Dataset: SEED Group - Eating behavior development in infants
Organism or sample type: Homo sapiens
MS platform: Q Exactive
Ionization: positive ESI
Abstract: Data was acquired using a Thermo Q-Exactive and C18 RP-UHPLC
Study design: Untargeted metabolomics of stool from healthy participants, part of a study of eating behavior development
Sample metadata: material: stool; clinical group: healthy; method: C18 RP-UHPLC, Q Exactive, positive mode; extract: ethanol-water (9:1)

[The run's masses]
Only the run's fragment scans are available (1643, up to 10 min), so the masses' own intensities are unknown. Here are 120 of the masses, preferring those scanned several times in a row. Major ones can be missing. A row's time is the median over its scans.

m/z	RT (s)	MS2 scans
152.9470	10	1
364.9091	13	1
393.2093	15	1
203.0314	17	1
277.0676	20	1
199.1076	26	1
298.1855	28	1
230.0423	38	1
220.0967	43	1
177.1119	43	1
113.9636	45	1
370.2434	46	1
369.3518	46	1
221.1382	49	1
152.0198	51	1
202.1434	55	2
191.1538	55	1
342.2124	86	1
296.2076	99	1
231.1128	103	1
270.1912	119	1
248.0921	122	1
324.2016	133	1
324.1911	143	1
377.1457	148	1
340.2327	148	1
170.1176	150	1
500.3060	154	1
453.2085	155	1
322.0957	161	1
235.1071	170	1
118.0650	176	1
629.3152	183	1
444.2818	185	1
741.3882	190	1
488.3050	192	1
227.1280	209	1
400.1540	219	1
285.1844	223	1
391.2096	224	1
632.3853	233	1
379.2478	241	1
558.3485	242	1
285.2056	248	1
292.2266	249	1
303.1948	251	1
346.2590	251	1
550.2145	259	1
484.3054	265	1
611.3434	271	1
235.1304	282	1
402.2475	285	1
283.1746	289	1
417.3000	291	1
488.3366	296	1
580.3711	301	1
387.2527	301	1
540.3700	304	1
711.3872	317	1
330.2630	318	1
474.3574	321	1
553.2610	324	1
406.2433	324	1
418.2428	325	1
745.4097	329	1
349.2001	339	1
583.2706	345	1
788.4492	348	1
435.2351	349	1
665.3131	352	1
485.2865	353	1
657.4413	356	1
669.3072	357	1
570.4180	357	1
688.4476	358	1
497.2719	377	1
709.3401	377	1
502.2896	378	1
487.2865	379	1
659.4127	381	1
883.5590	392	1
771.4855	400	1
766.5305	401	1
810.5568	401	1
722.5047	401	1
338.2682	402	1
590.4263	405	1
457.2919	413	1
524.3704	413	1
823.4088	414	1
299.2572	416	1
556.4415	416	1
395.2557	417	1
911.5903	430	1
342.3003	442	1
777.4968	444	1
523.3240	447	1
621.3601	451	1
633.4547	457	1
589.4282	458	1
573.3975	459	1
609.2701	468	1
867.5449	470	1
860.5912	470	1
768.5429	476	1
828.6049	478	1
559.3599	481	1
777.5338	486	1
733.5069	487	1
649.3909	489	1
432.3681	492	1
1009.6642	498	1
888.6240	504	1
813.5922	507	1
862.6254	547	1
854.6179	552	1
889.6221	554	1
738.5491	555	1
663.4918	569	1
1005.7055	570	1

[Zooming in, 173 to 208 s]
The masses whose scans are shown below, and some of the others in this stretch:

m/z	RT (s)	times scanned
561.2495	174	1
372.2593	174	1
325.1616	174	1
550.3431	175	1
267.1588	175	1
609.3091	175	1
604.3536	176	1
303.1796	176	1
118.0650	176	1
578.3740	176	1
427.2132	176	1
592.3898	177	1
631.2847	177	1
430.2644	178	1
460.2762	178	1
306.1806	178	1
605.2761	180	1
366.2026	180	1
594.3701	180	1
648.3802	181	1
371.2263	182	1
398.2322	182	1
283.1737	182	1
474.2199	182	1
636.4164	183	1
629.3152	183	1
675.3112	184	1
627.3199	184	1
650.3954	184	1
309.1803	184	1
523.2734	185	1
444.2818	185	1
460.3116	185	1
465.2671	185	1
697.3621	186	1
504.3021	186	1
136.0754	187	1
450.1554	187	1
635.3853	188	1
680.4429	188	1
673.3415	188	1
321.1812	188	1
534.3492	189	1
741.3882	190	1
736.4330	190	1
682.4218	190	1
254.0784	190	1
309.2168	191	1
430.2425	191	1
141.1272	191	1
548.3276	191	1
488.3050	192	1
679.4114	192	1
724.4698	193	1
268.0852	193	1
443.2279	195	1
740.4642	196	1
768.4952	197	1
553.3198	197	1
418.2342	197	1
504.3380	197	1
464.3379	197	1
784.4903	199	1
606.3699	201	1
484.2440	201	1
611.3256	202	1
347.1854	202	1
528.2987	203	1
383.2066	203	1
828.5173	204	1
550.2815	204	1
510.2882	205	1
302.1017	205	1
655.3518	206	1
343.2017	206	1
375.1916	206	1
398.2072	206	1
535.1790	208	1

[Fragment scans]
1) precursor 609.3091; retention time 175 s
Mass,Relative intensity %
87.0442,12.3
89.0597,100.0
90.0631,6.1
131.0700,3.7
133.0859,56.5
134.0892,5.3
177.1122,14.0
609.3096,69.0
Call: Ion C26H50NaO14+, likely [M+Na]+ of C26H50O14; structure open. This ion alone may not settle the call. (p = 0.79)

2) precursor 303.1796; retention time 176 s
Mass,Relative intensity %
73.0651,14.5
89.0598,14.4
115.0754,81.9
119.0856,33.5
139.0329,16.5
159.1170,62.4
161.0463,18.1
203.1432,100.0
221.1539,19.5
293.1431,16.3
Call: Assigned product ions: 203.1432 C14H19O+, 115.0754 C6H11O2+. Ion C15H27O6+, likely [M+H]+ of C15H26O6; structure open. (p = 0.72)

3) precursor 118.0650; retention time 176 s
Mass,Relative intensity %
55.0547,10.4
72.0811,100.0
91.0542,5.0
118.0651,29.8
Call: The ion is C8H8N+. Some main peaks are unassigned, so the spectrum may be mixed.

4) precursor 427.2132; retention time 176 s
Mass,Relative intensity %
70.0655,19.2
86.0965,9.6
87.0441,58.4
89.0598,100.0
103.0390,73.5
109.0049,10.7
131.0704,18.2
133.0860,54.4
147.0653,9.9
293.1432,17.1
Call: Small ions: 131.0704 C6H11O3+, 103.0390 C4H7O3+, 89.0598 C4H9O2+, 87.0441 C4H7O2+, 70.0655 C4H8N+. Commonly read as 89.0598 (polyethylene glycol unit), 70.0655 (proline immonium), though other structures fit. No formula scored well. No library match.

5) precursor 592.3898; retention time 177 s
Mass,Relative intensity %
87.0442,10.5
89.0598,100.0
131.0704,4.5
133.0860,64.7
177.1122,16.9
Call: Fragments: 177.1122 C8H17O4+, 89.0598 C4H9O2+. Ion C26H58NO13+, likely [M+NH4]+ of C26H54O13; structure open. (p = 0.77). Likely class: Organooxygen compounds.
Chance of each structure for C26H54O13 [M+NH4]+:
- CCOCCOCCOCCOCCOCCOCCOCCOCCOCCOCCOCCOCCO, p=43%
- OCCOCCOCCOCCOCCOCCCCOCCOCCOCCOCCOCCOCCO, p=5%
- other, p=52%

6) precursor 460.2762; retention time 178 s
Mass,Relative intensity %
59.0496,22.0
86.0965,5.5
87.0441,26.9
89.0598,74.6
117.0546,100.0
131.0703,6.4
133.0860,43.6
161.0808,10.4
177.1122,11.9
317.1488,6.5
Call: Assigned ions: 117.0546 C5H9O3+, 89.0598 C4H9O2+, 87.0441 C4H7O2+, 59.0496 C3H7O+. [M+NH4]+ of C19H38O11, probably COC(=O)COCCOCCOCCOCCOCCOCCOCCOCCO. (p = 0.72). Likely class: Carboxylic acids and derivatives.
Chance of each structure for C19H38O11 [M+NH4]+:
- COC(=O)COCCOCCOCCOCCOCCOCCOCCOCCO, p=72%
- O=C(O)CCOCCOCCOCCOCCOCCOCCOCCOCCO, p=5%
- other, p=23%

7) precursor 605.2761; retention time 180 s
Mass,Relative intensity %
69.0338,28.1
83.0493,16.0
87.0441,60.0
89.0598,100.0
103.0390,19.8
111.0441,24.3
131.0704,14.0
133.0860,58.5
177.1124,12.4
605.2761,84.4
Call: Small ions: 103.0390 C4H7O3+, 89.0598 C4H9O2+, 87.0441 C4H7O2+, 83.0493 C5H7O+, 69.0338 C4H5O+. Commonly read as 89.0598 (polyethylene glycol unit), though other structures fit. Candidate ion formulas, none certain: C23H45N2O16+ 0.43; C28H45O14+ 0.13; C35H41O9+ 0.13. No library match.

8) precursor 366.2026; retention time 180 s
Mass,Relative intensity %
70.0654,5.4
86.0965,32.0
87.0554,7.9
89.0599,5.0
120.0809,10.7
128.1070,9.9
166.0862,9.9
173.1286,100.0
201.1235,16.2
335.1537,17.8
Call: Assigned ions: 201.1235 C9H17N2O3+, 173.1286 C8H17N2O2+, 86.0965 C5H12N+. [M+H]+ of C18H27N3O5; a weak lead is Ser-Leu-Phe, CC(C)CC(NC(=O)C(N)CO)C(=O)NC(Cc1ccccc1)C(=O)O or something close to it. (p = 0.53). Likely class: Polypeptides.
Chance of each structure for C18H27N3O5 [M+H]+:
- Ser-Leu-Phe, CC(C)CC(NC(=O)C(N)CO)C(=O)NC(Cc1ccccc1)C(=O)O, p=26%
- Ser-Ile-Phe, CCC(C)C(NC(=O)C(N)CO)C(=O)NC(Cc1ccccc1)C(=O)O, p=7%
- other, p=67%

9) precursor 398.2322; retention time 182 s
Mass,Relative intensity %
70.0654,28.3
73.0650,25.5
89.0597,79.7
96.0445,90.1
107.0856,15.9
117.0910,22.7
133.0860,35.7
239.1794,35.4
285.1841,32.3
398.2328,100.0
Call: Assigned product ions: 239.1794 C18H23+, 96.0445 C5H6NO+. Tentative composition C24H32NO4+. (p = 0.56)

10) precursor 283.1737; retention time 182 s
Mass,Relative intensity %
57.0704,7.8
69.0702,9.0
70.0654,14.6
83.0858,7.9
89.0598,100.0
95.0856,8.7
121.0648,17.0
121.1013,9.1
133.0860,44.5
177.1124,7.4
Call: Small ions: 121.1013 C9H13+, 95.0856 C7H11+, 89.0598 C4H9O2+, 70.0654 C4H8N+, 69.0702 C5H9+. Commonly read as 89.0598 (polyethylene glycol unit), though other structures fit. No formula scored well. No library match.

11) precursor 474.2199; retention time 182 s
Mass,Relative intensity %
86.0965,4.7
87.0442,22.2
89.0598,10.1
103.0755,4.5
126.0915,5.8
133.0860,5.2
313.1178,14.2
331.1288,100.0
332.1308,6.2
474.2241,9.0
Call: Tentative composition C22H33N3NaO7+. This ion alone may not settle the call. (p = 0.75)

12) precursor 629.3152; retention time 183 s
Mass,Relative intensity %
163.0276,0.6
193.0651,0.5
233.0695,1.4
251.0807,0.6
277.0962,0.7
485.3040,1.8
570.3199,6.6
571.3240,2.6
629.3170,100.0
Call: Tentative composition C26H52NaO15+. What was isolated is the M+2 isotope of that ion.

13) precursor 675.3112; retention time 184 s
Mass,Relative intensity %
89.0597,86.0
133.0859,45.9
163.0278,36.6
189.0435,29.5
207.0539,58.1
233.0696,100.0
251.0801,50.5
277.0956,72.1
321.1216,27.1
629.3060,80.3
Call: Mass differences fit CH2O2 to 629.3060. Small ions: 89.0597 C4H9O2+. Commonly read as 89.0597 (polyethylene glycol unit), though other structures fit. No formula scored well. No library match.

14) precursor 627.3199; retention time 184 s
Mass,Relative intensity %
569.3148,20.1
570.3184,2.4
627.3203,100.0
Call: Tentative composition C26H52NaO15+. A better scan would help confirm this. (p = 0.70)

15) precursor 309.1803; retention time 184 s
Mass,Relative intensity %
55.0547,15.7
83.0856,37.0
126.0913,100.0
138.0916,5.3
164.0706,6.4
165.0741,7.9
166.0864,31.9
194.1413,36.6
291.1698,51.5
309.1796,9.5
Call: Mass differences fit H2O to 291.1698. Ion C16H25N2O4+, likely [M+H]+ of C16H24N2O4; structure open. A better scan would help confirm this. (p = 0.72).
Chance of each structure for C16H24N2O4 [M+H]+:
- COC(=O)C(CC(C)C)NC(=O)C(N)Cc1ccc(O)cc1 (in silico), p=15%
- other, p=85%

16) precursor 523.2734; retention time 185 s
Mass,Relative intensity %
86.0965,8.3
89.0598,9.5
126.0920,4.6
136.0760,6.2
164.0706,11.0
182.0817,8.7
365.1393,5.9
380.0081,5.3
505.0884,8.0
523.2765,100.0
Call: Small ions: 136.0760 C8H10NO+, 126.0920 C7H12NO+, 89.0598 C4H9O2+, 86.0965 C5H12N+. Commonly read as 136.0760 (tyrosine immonium), 89.0598 (polyethylene glycol unit), 86.0965 (leucine or isoleucine immonium), though other structures fit. No formula scored well. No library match.

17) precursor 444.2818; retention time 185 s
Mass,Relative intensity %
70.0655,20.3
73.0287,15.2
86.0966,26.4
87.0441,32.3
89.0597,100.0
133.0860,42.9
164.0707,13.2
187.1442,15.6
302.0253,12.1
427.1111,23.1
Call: Assigned product ions: 89.0597 C4H9O2+, 87.0441 C4H7O2+, 73.0287 C3H5O2+. Tentative composition C19H42NO10+. (p = 0.56)

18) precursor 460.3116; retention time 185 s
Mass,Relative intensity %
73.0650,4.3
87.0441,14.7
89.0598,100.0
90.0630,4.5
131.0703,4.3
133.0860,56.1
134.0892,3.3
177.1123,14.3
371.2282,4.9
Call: Fragments: 371.2282 C16H35O9+, 177.1123 C8H17O4+, 131.0703 C6H11O3+, 89.0598 C4H9O2+, 87.0441 C4H7O2+, 73.0650 C4H9O+. Ion C20H46NO10+, likely [M+NH4]+ of C20H42O10; structure open. (p = 0.87). Likely class: Organooxygen compounds.
Chance of each structure for C20H42O10 [M+NH4]+:
- PEG-10EO, CCOCCOCCOCCOCCOCCOCCOCCOCCOCCO, p=49%
- other, p=51%

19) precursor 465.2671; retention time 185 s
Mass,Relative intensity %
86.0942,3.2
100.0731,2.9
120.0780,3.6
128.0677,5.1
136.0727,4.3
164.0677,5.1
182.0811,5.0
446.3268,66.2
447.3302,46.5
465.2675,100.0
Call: Appears at about the same time as scan 18, and together they fit one molecule, C20H42O10, as [M+NH4]+ there and [M+Na]+ here. Without that clue: Tentative composition C23H37N4O6+. A better scan would help confirm this. Some main peaks are unassigned, so the spectrum may be mixed.

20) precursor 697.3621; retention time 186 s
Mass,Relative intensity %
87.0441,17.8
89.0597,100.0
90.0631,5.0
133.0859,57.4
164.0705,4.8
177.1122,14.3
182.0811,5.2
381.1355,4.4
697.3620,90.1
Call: Tentative composition C32H57O16+. A better scan would help confirm this. (p = 0.71)

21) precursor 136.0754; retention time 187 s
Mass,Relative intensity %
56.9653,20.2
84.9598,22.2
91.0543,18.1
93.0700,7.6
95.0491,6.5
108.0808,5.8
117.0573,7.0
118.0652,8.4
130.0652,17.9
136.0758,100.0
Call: Mass differences fit H2O to 118.0652, CO to 108.0808, HNCO to 93.0700, CH3NO to 91.0543. Peaks explained: 118.0652 C8H8N+, 91.0543 C7H7+. Tentative composition C8H10NO+.

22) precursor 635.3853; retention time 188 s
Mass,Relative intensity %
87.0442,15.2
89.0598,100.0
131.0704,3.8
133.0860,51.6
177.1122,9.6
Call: Fragments: 177.1122 C8H17O4+, 89.0598 C4H9O2+, 87.0442 C4H7O2+. [M+H]+ of C28H58O15, probably HO-PEG14-OH, OCCOCCOCCOCCOCCOCCOCCOCCOCCOCCOCCOCCOCCOCCO. (p = 0.83). Likely class: Organooxygen compounds.
Chance of each structure for C28H58O15 [M+H]+:
- HO-PEG14-OH, OCCOCCOCCOCCOCCOCCOCCOCCOCCOCCOCCOCCOCCOCCO, p=83%
- other, p=17%

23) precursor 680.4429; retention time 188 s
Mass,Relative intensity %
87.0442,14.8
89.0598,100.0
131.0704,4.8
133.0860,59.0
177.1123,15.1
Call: Ion C30H66NO15+, likely [M+NH4]+ of C30H62O15; structure open. (p = 0.87). Likely class: Organooxygen compounds.
Chance of each structure for C30H62O15 [M+NH4]+:
- CCOCCOCCOCCOCCOCCOCCOCCOCCOCCOCCOCCOCCOCCOCCO, p=43%
- OCCOCCOCCOCCOCCOCCOCCCCOCCOCCOCCOCCOCCOCCOCCO, p=17%
- other, p=40%

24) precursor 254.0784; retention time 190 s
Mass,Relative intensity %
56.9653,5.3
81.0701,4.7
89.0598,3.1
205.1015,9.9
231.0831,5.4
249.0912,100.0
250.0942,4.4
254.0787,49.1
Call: The ion is C13H13NNaO3+. This ion alone may not settle the call. Some main peaks are unassigned, so the spectrum may be mixed.

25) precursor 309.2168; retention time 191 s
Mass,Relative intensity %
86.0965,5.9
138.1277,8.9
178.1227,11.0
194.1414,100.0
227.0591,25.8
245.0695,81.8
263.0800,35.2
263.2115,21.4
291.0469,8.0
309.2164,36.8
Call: Mass differences fit CH2O2 to 263.2115. Assigned ions: 263.2115 C16H27N2O+, 178.1227 C11H16NO+. Tentative composition C17H29N2O3+.

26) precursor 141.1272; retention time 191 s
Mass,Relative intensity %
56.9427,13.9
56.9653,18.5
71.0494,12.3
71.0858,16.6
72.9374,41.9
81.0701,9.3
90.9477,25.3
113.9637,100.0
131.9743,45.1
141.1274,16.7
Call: Fragment formulas: 71.0858 C5H11+, 71.0494 C4H7O+. Ion C9H17O+, likely [M+H]+ of C9H16O; structure open. Some main peaks are unassigned, so the spectrum may be mixed.

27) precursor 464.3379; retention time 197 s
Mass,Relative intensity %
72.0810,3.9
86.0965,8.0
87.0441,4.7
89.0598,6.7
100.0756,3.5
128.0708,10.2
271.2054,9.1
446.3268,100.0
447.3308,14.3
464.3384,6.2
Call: Fragment formulas: 446.3268 C27H44NO4+, 271.2054 C19H27O+, 128.0708 C6H10NO2+, 87.0441 C4H7O2+, 86.0965 C5H12N+. Ion C27H46NO5+, likely [M+H]+ of C27H45NO5; structure open. (p = 0.80).
Chance of each structure for C27H45NO5 [M+H]+:
- CC1CCC2N(C1)CC1C(C(O)CC3(O)C1CC1C3CC(O)C3CC(O)CCC31C)C2(C)O, p=18%
- other, p=82%

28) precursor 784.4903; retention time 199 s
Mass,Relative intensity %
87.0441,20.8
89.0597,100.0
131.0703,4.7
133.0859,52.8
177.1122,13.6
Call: Fragments: 177.1122 C8H17O4+, 89.0597 C4H9O2+, 87.0441 C4H7O2+. [M+NH4]+ of C34H70O18, probably HO-PEG17-OH, OCCOCCOCCOCCOCCOCCOCCOCCOCCOCCOCCOCCOCCOCCOCCOCCOCCO. (p = 0.87). Likely class: Organooxygen compounds.
Chance of each structure for C34H70O18 [M+NH4]+:
- HO-PEG17-OH, OCCOCCOCCOCCOCCOCCOCCOCCOCCOCCOCCOCCOCCOCCOCCOCCOCCO, p=87%
- other, p=13%

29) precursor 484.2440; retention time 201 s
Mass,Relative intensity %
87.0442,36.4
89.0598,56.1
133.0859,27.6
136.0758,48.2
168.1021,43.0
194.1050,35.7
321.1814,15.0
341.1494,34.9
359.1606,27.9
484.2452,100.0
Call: Peaks explained: 168.1021 C9H14NO2+, 136.0758 C8H10NO+. Tentative composition C26H34N3O6+. (p = 0.63)

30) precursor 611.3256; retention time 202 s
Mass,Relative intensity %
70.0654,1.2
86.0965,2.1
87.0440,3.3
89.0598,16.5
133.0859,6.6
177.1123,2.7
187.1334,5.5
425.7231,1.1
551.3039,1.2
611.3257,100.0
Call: Small ions: 89.0598 C4H9O2+, 87.0440 C4H7O2+, 86.0965 C5H12N+, 70.0654 C4H8N+. Commonly read as 89.0598 (polyethylene glycol unit), though other structures fit. No formula scored well. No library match.

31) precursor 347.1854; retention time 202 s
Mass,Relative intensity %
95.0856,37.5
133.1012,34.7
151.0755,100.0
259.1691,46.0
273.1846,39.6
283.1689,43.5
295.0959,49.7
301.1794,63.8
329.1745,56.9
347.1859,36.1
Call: Assigned ions: 329.1745 C20H25O4+, 301.1794 C19H25O3+, 259.1691 C17H23O2+, 151.0755 C9H11O2+. The ion is C20H27O5+. (p = 1.00)

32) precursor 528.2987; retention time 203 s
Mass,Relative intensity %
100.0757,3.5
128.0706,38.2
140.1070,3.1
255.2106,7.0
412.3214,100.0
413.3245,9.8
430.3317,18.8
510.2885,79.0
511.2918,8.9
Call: Mass differences fit H2O to 510.2885. Fragment formulas: 510.2885 C27H44NO6S+, 430.3317 C27H44NO3+, 255.2106 C19H27+, 128.0706 C6H10NO2+. Ion C27H46NO7S+, likely [M+H]+ of C27H45NO7S; structure open. (p = 0.96) Likely class: Steroids and steroid derivatives.

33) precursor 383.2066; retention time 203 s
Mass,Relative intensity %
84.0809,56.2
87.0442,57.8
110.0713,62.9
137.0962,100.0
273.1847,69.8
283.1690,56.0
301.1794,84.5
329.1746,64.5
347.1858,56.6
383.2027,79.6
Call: Mass differences fit 2 H2O to 347.1858, 3 H2O to 329.1746. Small ions: 87.0442 C4H7O2+, 84.0809 C5H10N+. Commonly read as 84.0809 (lysine or pipecolate immonium), though other structures fit. No formula scored well. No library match.

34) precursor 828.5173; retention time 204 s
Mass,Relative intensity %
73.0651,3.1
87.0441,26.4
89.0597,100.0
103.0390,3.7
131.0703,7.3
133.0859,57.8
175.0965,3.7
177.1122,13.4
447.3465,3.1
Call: Fragment formulas: 177.1122 C8H17O4+, 131.0703 C6H11O3+, 89.0597 C4H9O2+, 87.0441 C4H7O2+. [M+NH4]+ of C36H74O19, probably OCCOCCOCCOCCOCCOCCOCCOCCOCCOCCOCCOCCOCCOCCOCCOCCOCCOCCO. (p = 0.70). Likely class: Organooxygen compounds.
Chance of each structure for C36H74O19 [M+NH4]+:
- OCCOCCOCCOCCOCCOCCOCCOCCOCCOCCOCCOCCOCCOCCOCCOCCOCCOCCO, p=70%
- other, p=30%

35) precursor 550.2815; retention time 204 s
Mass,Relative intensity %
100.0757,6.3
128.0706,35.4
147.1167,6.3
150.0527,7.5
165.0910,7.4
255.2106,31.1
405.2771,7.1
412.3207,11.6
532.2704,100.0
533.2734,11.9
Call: Elutes with scan 32, and together they fit one molecule, C27H45NO7S, as [M+H]+ there and [M+Na]+ here. The ion is then C27H45NNaO7S+.

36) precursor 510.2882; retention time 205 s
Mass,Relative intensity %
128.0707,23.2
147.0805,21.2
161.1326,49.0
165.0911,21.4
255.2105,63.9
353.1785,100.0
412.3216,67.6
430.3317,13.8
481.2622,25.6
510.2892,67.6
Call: Appears at about the same time as scan 32, and the two masses fit one molecule, C27H45NO7S, as [M+H]+ there and [M+H-H2O]+ here. The ion is then C27H44NO6S+.

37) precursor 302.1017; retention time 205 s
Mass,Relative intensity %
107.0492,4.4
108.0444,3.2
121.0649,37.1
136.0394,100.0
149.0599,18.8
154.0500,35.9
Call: Assigned ions: 154.0500 C7H8NO3+, 149.0599 C9H9O2+, 136.0394 C7H6NO2+, 121.0649 C8H9O+. Ion C16H16NO5+, likely [M+H]+ of C16H15NO5; structure open. (p = 0.94) Likely class: Benzene and substituted derivatives.

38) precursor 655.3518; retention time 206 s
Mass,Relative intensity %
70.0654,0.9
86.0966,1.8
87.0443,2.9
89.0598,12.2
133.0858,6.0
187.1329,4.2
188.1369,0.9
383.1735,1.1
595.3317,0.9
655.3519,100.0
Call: Small ions: 89.0598 C4H9O2+, 87.0443 C4H7O2+, 86.0966 C5H12N+, 70.0654 C4H8N+. Commonly read as 89.0598 (polyethylene glycol unit), though other structures fit. No formula scored well. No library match.

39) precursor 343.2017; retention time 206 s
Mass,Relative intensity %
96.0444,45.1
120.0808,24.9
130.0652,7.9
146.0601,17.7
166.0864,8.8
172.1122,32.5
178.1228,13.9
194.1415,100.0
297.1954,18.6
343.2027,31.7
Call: Assigned ions: 172.1122 C12H14N+, 96.0444 C5H6NO+. The ion is C20H27N2O3+. (p = 0.92)

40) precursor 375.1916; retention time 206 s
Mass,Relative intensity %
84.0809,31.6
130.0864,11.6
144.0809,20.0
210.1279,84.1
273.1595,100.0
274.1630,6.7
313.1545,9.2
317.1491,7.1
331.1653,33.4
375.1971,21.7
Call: Ion C20H27N2O5+, likely [M+H]+ of C20H26N2O5; structure open. A better scan would help confirm this. (p = 0.72)

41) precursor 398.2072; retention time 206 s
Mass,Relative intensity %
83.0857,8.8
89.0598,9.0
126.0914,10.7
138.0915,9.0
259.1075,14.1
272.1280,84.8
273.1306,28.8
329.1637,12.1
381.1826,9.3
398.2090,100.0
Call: Mass differences fit NH3 to 381.1826. Assigned ions: 272.1280 C16H18NO3+, 259.1075 C14H15N2O3+, 126.0914 C7H12NO+. Tentative composition C22H28N3O4+. (p = 0.63)

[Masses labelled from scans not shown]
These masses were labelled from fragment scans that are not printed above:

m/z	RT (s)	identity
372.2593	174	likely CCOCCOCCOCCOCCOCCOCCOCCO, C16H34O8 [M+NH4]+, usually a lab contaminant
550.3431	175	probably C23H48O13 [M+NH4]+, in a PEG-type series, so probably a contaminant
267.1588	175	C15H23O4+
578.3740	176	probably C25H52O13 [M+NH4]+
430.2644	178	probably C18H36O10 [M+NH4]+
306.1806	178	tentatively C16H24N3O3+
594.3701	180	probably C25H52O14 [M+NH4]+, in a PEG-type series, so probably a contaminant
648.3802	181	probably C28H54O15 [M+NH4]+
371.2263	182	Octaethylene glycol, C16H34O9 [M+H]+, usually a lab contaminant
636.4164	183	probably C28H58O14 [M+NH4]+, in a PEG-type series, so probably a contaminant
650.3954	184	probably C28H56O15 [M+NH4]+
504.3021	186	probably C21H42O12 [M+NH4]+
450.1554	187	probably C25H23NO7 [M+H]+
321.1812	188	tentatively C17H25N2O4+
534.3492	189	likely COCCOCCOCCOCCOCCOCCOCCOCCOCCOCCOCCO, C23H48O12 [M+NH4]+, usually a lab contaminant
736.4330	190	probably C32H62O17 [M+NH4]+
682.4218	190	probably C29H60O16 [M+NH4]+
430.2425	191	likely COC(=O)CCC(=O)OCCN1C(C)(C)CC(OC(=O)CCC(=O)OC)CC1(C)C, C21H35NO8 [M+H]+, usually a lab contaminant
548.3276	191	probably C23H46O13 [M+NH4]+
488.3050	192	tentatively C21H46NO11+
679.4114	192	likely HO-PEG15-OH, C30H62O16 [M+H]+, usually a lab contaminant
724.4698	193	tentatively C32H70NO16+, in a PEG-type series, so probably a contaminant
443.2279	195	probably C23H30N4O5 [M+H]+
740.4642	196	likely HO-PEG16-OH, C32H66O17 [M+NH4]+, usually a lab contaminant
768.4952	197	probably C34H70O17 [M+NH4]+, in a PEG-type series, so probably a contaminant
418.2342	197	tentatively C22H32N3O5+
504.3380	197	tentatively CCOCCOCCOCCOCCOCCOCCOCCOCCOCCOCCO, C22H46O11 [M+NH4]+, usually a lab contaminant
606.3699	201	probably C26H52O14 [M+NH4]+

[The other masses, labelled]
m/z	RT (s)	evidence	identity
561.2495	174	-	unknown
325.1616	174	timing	probably [M+Na]+ of the molecule that gives 303.1796 (C15H26O6)
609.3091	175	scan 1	probably C26H50O14 [M+Na]+
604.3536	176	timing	probably [M+NH4]+ of the molecule that gives 609.3091 (C26H50O14)
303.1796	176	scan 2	probably C15H26O6 [M+H]+
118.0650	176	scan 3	probably C8H8N+ (the spectrum may be mixed)
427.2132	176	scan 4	unknown
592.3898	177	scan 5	probably C26H54O13 [M+NH4]+, in a PEG-type series, so probably a contaminant
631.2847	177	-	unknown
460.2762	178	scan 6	likely COC(=O)COCCOCCOCCOCCOCCOCCOCCOCCO, C19H38O11 [M+NH4]+, usually a lab contaminant
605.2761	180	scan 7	unknown
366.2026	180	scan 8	tentatively Ser-Leu-Phe or an isomer, C18H27N3O5 [M+H]+
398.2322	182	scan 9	tentatively C24H32NO4+
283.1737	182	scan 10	unknown
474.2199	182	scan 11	tentatively C22H33N3NaO7+
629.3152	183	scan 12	perhaps an isotope peak of C26H52NaO15+
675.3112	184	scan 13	unknown
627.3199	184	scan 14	tentatively C26H52NaO15+
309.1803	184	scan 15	probably C16H24N2O4 [M+H]+
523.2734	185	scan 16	unknown
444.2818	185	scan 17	tentatively C19H42NO10+
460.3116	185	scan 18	probably C20H42O10 [M+NH4]+
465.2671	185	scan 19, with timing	tentatively C23H37N4O6+ (the spectrum may be mixed), though it may just be [M+Na]+ of the molecule that gives 460.3116 (C20H42O10)
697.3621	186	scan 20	tentatively C32H57O16+
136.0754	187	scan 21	tentatively C8H10NO+
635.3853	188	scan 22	likely HO-PEG14-OH, C28H58O15 [M+H]+, usually a lab contaminant
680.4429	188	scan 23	probably C30H62O15 [M+NH4]+, in a PEG-type series, so probably a contaminant
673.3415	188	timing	probably [M+K]+ of the molecule that gives 635.3853 (likely HO-PEG14-OH), usually a lab contaminant
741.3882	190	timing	probably [M+Na]+ of the molecule that gives 736.4330 (C32H62O17)
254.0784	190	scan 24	probably C13H13NNaO3+ (the spectrum may be mixed)
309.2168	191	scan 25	tentatively C17H29N2O3+
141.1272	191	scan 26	probably C9H16O [M+H]+ (the spectrum may be mixed)
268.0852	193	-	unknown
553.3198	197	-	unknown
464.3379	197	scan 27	probably C27H45NO5 [M+H]+
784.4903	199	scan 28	likely HO-PEG17-OH, C34H70O18 [M+NH4]+, usually a lab contaminant
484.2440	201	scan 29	tentatively C26H34N3O6+
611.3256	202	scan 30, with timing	probably [M+Na]+ of the molecule that gives 606.3699 (C26H52O14)
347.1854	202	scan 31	C20H27O5+
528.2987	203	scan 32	probably C27H45NO7S [M+H]+
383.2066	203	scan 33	unknown
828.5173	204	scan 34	likely OCCOCCOCCOCCOCCOCCOCCOCCOCCOCCOCCOCCOCCOCCOCCOCCOCCOCCO, C36H74O19 [M+NH4]+, usually a lab contaminant
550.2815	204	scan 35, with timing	probably [M+Na]+ of the molecule that gives 528.2987 (C27H45NO7S)
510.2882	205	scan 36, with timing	probably [M+H-H2O]+ of the molecule that gives 528.2987 (C27H45NO7S)
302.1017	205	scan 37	probably C16H15NO5 [M+H]+
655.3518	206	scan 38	unknown
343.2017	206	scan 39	C20H27N2O3+
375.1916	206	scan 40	probably C20H26N2O5 [M+H]+
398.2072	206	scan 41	tentatively C22H28N3O4+
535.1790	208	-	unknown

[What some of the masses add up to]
- At 175 s, 2 masses probably come from one molecule, C26H50O14: 609.3091 [M+Na]+ and 604.3536 [M+NH4]+.
- At 176 s, 2 masses probably come from one molecule, C15H26O6: 303.1796 [M+H]+ and 325.1616 [M+Na]+.
- At 188 s, 2 masses probably come from one molecule, likely HO-PEG14-OH (C28H58O15), usually a lab contaminant: 635.3853 [M+H]+ and 673.3415 [M+K]+.
- At 190 s, 2 masses probably come from one molecule, C32H62O17: 736.4330 [M+NH4]+ and 741.3882 [M+Na]+.
- At 201 s, 2 masses probably come from one molecule, C26H52O14: 606.3699 [M+NH4]+ and 611.3256 [M+Na]+.
- At 203 s, 3 masses probably come from one molecule, C27H45NO7S: 528.2987 [M+H]+, 550.2815 [M+Na]+ and 510.2882 [M+H-H2O]+.